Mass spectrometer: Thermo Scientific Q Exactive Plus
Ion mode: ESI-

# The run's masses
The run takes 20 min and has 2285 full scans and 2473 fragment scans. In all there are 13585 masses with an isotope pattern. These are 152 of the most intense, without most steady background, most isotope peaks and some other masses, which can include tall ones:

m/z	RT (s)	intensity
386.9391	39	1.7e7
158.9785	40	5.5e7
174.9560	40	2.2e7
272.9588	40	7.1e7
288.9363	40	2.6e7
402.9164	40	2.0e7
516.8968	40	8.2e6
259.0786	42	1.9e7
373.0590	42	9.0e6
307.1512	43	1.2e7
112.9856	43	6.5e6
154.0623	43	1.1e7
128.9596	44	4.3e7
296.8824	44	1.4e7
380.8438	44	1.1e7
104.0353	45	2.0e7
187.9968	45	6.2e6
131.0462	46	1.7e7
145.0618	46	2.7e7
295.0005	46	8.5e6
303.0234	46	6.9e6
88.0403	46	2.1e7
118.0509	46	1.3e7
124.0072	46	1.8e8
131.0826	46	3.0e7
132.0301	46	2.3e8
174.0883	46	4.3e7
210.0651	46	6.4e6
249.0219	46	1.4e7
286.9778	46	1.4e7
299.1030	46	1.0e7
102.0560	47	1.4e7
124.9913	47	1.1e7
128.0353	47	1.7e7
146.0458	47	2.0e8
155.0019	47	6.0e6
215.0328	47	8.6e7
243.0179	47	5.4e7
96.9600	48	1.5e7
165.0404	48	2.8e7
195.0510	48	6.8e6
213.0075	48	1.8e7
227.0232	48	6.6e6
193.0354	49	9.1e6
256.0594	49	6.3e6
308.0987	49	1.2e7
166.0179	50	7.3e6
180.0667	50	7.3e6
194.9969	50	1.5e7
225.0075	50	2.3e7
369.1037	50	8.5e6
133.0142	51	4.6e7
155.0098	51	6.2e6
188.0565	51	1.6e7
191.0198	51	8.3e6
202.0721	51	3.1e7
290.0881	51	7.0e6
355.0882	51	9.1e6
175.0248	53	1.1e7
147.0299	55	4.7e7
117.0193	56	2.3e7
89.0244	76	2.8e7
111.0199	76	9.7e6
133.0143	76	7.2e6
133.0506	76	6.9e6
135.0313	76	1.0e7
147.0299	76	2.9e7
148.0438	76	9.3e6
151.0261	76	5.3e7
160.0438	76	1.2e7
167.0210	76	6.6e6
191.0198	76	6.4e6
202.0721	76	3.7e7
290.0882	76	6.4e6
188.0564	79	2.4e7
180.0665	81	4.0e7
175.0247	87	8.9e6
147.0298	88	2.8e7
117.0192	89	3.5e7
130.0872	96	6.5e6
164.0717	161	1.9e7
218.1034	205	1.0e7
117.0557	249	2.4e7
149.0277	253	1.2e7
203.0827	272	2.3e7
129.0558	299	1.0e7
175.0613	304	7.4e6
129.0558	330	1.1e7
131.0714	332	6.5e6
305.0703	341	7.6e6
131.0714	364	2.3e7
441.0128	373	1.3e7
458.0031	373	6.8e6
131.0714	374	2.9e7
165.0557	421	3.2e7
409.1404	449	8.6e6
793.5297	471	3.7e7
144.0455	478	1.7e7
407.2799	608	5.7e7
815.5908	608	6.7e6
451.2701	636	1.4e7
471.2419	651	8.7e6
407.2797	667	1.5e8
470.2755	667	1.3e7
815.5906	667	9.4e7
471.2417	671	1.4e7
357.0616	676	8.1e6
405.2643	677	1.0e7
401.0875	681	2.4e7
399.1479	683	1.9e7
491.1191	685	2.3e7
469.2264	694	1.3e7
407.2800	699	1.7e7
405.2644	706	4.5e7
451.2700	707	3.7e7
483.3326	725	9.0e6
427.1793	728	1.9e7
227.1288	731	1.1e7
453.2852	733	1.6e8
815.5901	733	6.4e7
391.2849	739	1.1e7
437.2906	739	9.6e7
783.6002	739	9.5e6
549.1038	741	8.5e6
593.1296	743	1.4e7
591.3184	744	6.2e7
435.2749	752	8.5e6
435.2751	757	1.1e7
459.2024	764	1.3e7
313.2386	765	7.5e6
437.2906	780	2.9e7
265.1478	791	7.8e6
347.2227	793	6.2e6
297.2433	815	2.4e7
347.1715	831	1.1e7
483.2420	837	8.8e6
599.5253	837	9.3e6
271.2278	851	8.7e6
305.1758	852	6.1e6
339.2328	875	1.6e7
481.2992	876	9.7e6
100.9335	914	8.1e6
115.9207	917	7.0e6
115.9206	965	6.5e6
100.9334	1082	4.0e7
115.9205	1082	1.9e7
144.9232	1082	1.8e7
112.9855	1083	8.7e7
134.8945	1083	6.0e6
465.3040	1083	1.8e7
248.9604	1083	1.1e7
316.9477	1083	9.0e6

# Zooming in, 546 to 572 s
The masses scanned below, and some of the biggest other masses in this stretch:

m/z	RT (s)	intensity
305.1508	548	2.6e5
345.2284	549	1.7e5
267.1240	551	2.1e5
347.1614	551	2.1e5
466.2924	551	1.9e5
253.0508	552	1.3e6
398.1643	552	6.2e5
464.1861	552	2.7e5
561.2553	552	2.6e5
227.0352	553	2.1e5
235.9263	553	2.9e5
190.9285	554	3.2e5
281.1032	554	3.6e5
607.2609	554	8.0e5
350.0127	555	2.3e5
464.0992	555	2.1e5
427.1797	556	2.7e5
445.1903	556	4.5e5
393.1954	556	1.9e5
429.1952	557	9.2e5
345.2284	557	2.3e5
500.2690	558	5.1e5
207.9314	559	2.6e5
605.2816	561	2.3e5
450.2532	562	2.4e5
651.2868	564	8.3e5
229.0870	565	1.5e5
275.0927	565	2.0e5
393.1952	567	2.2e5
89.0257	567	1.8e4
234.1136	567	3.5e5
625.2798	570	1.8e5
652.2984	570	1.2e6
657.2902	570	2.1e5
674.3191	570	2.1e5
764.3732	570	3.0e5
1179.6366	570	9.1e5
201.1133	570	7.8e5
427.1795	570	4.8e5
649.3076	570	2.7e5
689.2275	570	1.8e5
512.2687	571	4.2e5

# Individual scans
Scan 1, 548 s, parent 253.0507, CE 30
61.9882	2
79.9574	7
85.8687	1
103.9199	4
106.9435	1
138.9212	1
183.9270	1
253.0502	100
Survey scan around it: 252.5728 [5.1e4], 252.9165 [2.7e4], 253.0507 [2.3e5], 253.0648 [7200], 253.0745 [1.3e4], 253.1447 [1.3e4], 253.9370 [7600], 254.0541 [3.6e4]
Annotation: Reads as inorganic or metal-containing ion. (p = 0.65)

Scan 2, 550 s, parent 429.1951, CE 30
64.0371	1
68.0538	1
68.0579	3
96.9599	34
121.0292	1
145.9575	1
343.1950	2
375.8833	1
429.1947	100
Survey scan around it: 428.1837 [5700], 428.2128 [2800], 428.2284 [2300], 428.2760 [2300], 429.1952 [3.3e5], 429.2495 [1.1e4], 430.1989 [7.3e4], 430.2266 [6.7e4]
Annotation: Tentative composition C21H33O7S-. (p = 0.81).
Ranked candidates for C21H34O7S [M-H]-:
- Ptilosteroid B, C=CC1C(O)CC2C3CCC4C(O)C(O)C(OS(=O)(=O)O)CC4(C)C3CCC12C 0.12
- ptilosteroid C, C=CC1CC(O)C2C3CCC4C(O)C(O)C(OS(=O)(=O)O)CC4(C)C3CCC12C 0.09
- CC12CCC(OS(=O)(=O)O)CC1CCC1C2CCC2(C)C1CCC2(O)C(=O)CO 0.09
- other 0.70
Annotated peaks:
- 96.9599 HO4S-
- 343.1950 C18H31O4S- (loss of C3H2O3)
- 429.1947 precursor

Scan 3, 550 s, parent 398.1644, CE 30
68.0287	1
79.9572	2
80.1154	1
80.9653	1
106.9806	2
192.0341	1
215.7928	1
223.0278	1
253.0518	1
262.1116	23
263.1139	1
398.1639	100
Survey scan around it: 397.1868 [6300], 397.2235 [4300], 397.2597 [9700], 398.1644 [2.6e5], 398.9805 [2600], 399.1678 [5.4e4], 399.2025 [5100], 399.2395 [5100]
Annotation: Formula candidates: C19H28NO6S- 0.74. The first would be C19H29NO6S as [M-H]-. Assuming C19H28NO6S-: assigned product ions: 262.1116 C11H20NO4S-, 192.0341 C6H10NO4S-, 106.9806 C2H3O3S-.

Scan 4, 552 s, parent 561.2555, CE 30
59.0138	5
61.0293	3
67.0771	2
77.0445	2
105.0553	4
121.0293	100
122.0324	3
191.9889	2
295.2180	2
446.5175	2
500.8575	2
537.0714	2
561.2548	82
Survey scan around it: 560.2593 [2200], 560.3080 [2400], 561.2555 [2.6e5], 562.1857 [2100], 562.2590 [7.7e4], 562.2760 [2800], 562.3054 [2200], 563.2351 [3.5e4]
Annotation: Formula candidates: C26H41O13- 0.90. Assuming C26H41O13-: peaks explained: 121.0293 C7H5O2-, 105.0553 C4H9O3-, 59.0138 C2H3O2-.

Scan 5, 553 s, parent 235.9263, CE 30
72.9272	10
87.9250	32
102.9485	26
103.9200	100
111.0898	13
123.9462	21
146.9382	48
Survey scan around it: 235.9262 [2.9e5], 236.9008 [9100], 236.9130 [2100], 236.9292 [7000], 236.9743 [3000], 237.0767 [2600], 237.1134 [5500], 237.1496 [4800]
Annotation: Reads as inorganic or metal-containing ion. (p = 0.80)

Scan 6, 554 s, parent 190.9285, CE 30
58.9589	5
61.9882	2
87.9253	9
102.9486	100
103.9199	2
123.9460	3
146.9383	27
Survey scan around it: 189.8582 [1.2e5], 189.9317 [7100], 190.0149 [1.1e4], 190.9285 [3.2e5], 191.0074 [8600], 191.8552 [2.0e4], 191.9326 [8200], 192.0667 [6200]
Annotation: Reads as inorganic or metal-containing ion. (p = 0.80)

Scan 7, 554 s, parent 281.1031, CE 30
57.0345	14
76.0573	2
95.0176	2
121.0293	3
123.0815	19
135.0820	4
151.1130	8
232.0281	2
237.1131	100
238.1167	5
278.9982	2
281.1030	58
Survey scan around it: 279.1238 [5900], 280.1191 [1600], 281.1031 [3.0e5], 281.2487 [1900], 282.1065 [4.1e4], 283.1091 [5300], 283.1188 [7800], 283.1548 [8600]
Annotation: [M-H]- of C14H18O6; best candidate, uncertain: 3-carboxy-4-methyl-5-(4-oxopentyl)-2-furanpropanoic acid, CC(=O)CCCc1oc(CCC(=O)O)c(C(=O)O)c1C. (p = 0.68).
Ranked candidates for C14H18O6 [M-H]-:
- 3-carboxy-4-methyl-5-(4-oxopentyl)-2-furanpropanoic acid, CC(=O)CCCc1oc(CCC(=O)O)c(C(=O)O)c1C 0.68
- other 0.32
Annotated peaks:
- 57.0345 C3H5O-
- 123.0815 C8H11O-
- 151.1130 C10H15O-
- 237.1131 C13H17O4- (loss of CO2)
- 281.1030 precursor

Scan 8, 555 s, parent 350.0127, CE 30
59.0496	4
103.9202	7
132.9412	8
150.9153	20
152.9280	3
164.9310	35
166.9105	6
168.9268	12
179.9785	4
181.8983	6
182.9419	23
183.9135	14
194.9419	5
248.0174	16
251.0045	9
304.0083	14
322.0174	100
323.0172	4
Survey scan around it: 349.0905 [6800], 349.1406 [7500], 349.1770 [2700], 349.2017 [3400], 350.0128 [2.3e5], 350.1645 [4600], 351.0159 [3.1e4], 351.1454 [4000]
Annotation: Reads as inorganic or metal-containing ion. (p = 0.80)

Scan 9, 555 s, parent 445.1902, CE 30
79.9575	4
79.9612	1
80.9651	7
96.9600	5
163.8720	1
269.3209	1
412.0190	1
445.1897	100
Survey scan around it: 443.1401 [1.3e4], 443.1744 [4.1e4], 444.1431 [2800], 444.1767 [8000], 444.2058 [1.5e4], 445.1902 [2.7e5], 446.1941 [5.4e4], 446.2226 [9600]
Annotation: Ion C21H33O8S-, likely [M-H]- of C21H34O8S; structure open. (p = 0.80).
Annotated peaks:
- 80.9651 HO3S-
- 96.9600 HO4S-
- 445.1897 precursor

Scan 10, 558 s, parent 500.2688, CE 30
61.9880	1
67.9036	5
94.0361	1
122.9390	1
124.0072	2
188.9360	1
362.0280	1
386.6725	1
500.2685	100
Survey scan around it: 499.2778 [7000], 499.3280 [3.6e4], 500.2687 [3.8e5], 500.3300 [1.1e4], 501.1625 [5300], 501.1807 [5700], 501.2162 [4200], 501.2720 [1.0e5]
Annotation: Tentative composition C25H42NO7S-.

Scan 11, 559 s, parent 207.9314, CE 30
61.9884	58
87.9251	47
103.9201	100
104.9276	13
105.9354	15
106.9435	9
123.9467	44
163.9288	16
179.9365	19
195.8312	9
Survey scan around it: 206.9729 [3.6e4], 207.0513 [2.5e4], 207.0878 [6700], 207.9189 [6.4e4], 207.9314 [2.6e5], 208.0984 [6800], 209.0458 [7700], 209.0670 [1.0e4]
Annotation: Reads as inorganic or metal-containing ion. (p = 0.80)

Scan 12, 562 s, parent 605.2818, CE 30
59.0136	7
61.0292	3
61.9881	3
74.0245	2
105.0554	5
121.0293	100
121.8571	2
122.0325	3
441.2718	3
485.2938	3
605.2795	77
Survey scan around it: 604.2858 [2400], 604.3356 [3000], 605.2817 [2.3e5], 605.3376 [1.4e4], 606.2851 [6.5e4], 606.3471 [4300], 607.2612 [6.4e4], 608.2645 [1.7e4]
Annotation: No confident match or formula.

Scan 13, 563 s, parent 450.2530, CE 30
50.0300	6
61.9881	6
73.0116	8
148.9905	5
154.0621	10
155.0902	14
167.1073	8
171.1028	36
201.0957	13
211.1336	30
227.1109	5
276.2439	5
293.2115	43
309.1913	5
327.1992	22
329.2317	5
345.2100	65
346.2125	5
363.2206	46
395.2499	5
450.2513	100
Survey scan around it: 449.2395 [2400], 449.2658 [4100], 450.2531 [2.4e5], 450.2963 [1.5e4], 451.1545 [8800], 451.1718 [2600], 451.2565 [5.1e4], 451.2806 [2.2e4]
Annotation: Formula candidates: C21H40NO7S- 0.79. The first would be C21H41NO7S as [M-H]-. Assuming C21H40NO7S-: assigned product ions: 363.2206 C18H35O5S-, 345.2100 C18H33O4S-, 327.1992 C18H31O3S-, 309.1913 C14H29O7-, 293.2115 C18H29O3-, 227.1109 C12H19O2S-, 211.1336 C12H19O3-, 201.0957 C10H17O2S-, 171.1028 C9H15O3-, 167.1073 C10H15O2-, 155.0902 C9H15S-, 148.9905 C4H5O4S-, 73.0116 C3H5S-.

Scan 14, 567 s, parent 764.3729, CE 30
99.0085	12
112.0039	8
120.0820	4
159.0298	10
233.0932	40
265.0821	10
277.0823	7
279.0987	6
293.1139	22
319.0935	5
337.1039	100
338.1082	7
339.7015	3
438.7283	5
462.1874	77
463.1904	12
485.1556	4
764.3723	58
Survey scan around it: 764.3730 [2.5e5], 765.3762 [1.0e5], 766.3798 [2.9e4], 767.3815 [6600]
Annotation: No confident match or formula.

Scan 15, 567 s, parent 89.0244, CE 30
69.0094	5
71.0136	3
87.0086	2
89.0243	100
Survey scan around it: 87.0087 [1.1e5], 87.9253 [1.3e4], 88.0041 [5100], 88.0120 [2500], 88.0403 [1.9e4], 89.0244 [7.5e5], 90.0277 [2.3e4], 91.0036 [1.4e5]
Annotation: Ion C3H5O3-, likely [M-H]- of C3H6O3; structure open.

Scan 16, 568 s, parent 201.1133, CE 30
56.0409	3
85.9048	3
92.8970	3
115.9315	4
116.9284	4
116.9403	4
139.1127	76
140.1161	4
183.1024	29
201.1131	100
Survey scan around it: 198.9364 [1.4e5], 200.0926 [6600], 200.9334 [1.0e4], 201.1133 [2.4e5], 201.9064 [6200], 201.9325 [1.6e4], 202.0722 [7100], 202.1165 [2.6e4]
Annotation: Likely Sebacic acid, O=C(O)CCCCCCCCC(=O)O (C10H18O4, [M-H]-). (p = 0.80).
Ranked candidates for C10H18O4 [M-H]-:
- Sebacic acid, O=C(O)CCCCCCCCC(=O)O 0.80
- other 0.20
Annotated peaks:
- 139.1127 C9H15O- (loss of CH2O3)
- 183.1024 C10H15O3- (loss of H2O)
- 201.1131 precursor

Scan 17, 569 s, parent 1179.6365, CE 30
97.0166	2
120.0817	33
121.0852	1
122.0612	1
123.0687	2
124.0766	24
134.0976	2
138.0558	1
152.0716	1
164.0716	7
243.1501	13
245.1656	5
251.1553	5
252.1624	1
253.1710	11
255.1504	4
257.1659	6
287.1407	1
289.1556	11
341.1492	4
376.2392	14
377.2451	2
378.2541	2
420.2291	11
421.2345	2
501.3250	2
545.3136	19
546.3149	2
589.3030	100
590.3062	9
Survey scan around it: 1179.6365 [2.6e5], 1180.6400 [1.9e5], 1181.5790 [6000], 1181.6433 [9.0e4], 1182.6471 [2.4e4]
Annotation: No annotation.

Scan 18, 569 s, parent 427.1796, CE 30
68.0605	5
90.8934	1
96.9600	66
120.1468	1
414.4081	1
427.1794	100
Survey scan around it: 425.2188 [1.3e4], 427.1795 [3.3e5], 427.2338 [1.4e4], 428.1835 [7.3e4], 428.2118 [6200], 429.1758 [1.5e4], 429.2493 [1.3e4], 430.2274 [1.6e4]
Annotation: Tentative composition C21H31O7S-. (p = 0.71).
Ranked candidates for C21H32O7S [M-H]-:
- CC12CCC(=O)C=C1CCC1C2CCC2(C)C1CCC2(O)C(C)(O)OS(=O)(=O)O 0.37
- CC12CCC(=O)CC1CCC1C2C(O)CC2(C=O)C(CCOS(=O)(=O)O)CCC12 0.06
- CC12CCC(O)CC1=CCC1C2CCC2(C)C(C(=O)C(O)OS(=O)(=O)O)CCC12 0.03
- other 0.54
Annotated peaks:
- 96.9600 HO4S-
- 427.1794 precursor

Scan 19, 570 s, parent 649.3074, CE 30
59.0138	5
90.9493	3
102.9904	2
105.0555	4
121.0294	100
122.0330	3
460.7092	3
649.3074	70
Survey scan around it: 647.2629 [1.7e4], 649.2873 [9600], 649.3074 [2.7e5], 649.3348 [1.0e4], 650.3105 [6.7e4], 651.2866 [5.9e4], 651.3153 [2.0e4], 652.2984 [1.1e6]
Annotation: Formula candidates: C30H49O15- 0.87. The first would be C30H50O15 as [M-H]-. Assuming C30H49O15-: assigned product ions: 121.0294 C7H5O2-, 105.0555 C4H9O3-, 59.0138 C2H3O2-.

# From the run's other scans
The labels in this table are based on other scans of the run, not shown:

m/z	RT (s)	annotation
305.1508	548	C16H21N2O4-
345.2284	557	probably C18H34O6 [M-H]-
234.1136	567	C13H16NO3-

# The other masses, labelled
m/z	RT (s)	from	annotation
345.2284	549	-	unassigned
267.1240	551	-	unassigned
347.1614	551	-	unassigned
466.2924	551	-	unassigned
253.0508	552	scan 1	probably an inorganic or metal-containing ion
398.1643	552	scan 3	unassigned
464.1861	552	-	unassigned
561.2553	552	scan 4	unassigned
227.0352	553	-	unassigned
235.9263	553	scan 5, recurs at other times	probably an inorganic or metal-containing ion (perhaps background, or a peak's tail)
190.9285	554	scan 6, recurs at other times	probably an inorganic or metal-containing ion (perhaps background, or a peak's tail)
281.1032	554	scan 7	tentatively 3-carboxy-4-methyl-5-(4-oxopentyl)-2-furanpropanoic acid, C14H18O6 [M-H]-
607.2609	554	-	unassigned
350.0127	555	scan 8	probably an inorganic or metal-containing ion
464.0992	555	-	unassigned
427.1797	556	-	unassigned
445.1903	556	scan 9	probably C21H34O8S [M-H]-
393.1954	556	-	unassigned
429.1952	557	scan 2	tentatively C21H33O7S-
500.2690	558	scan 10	tentatively C25H42NO7S-
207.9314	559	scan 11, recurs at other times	probably an inorganic or metal-containing ion (perhaps background, or a peak's tail)
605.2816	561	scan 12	unassigned
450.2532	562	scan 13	unassigned
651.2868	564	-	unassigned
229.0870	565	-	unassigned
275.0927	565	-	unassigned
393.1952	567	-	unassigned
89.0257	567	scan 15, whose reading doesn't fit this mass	unassigned
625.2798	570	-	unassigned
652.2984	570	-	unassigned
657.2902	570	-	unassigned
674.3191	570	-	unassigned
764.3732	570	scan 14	unassigned
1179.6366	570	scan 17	unassigned
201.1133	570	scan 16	likely Sebacic acid, C10H18O4 [M-H]-
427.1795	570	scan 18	tentatively C21H31O7S-
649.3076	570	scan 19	unassigned
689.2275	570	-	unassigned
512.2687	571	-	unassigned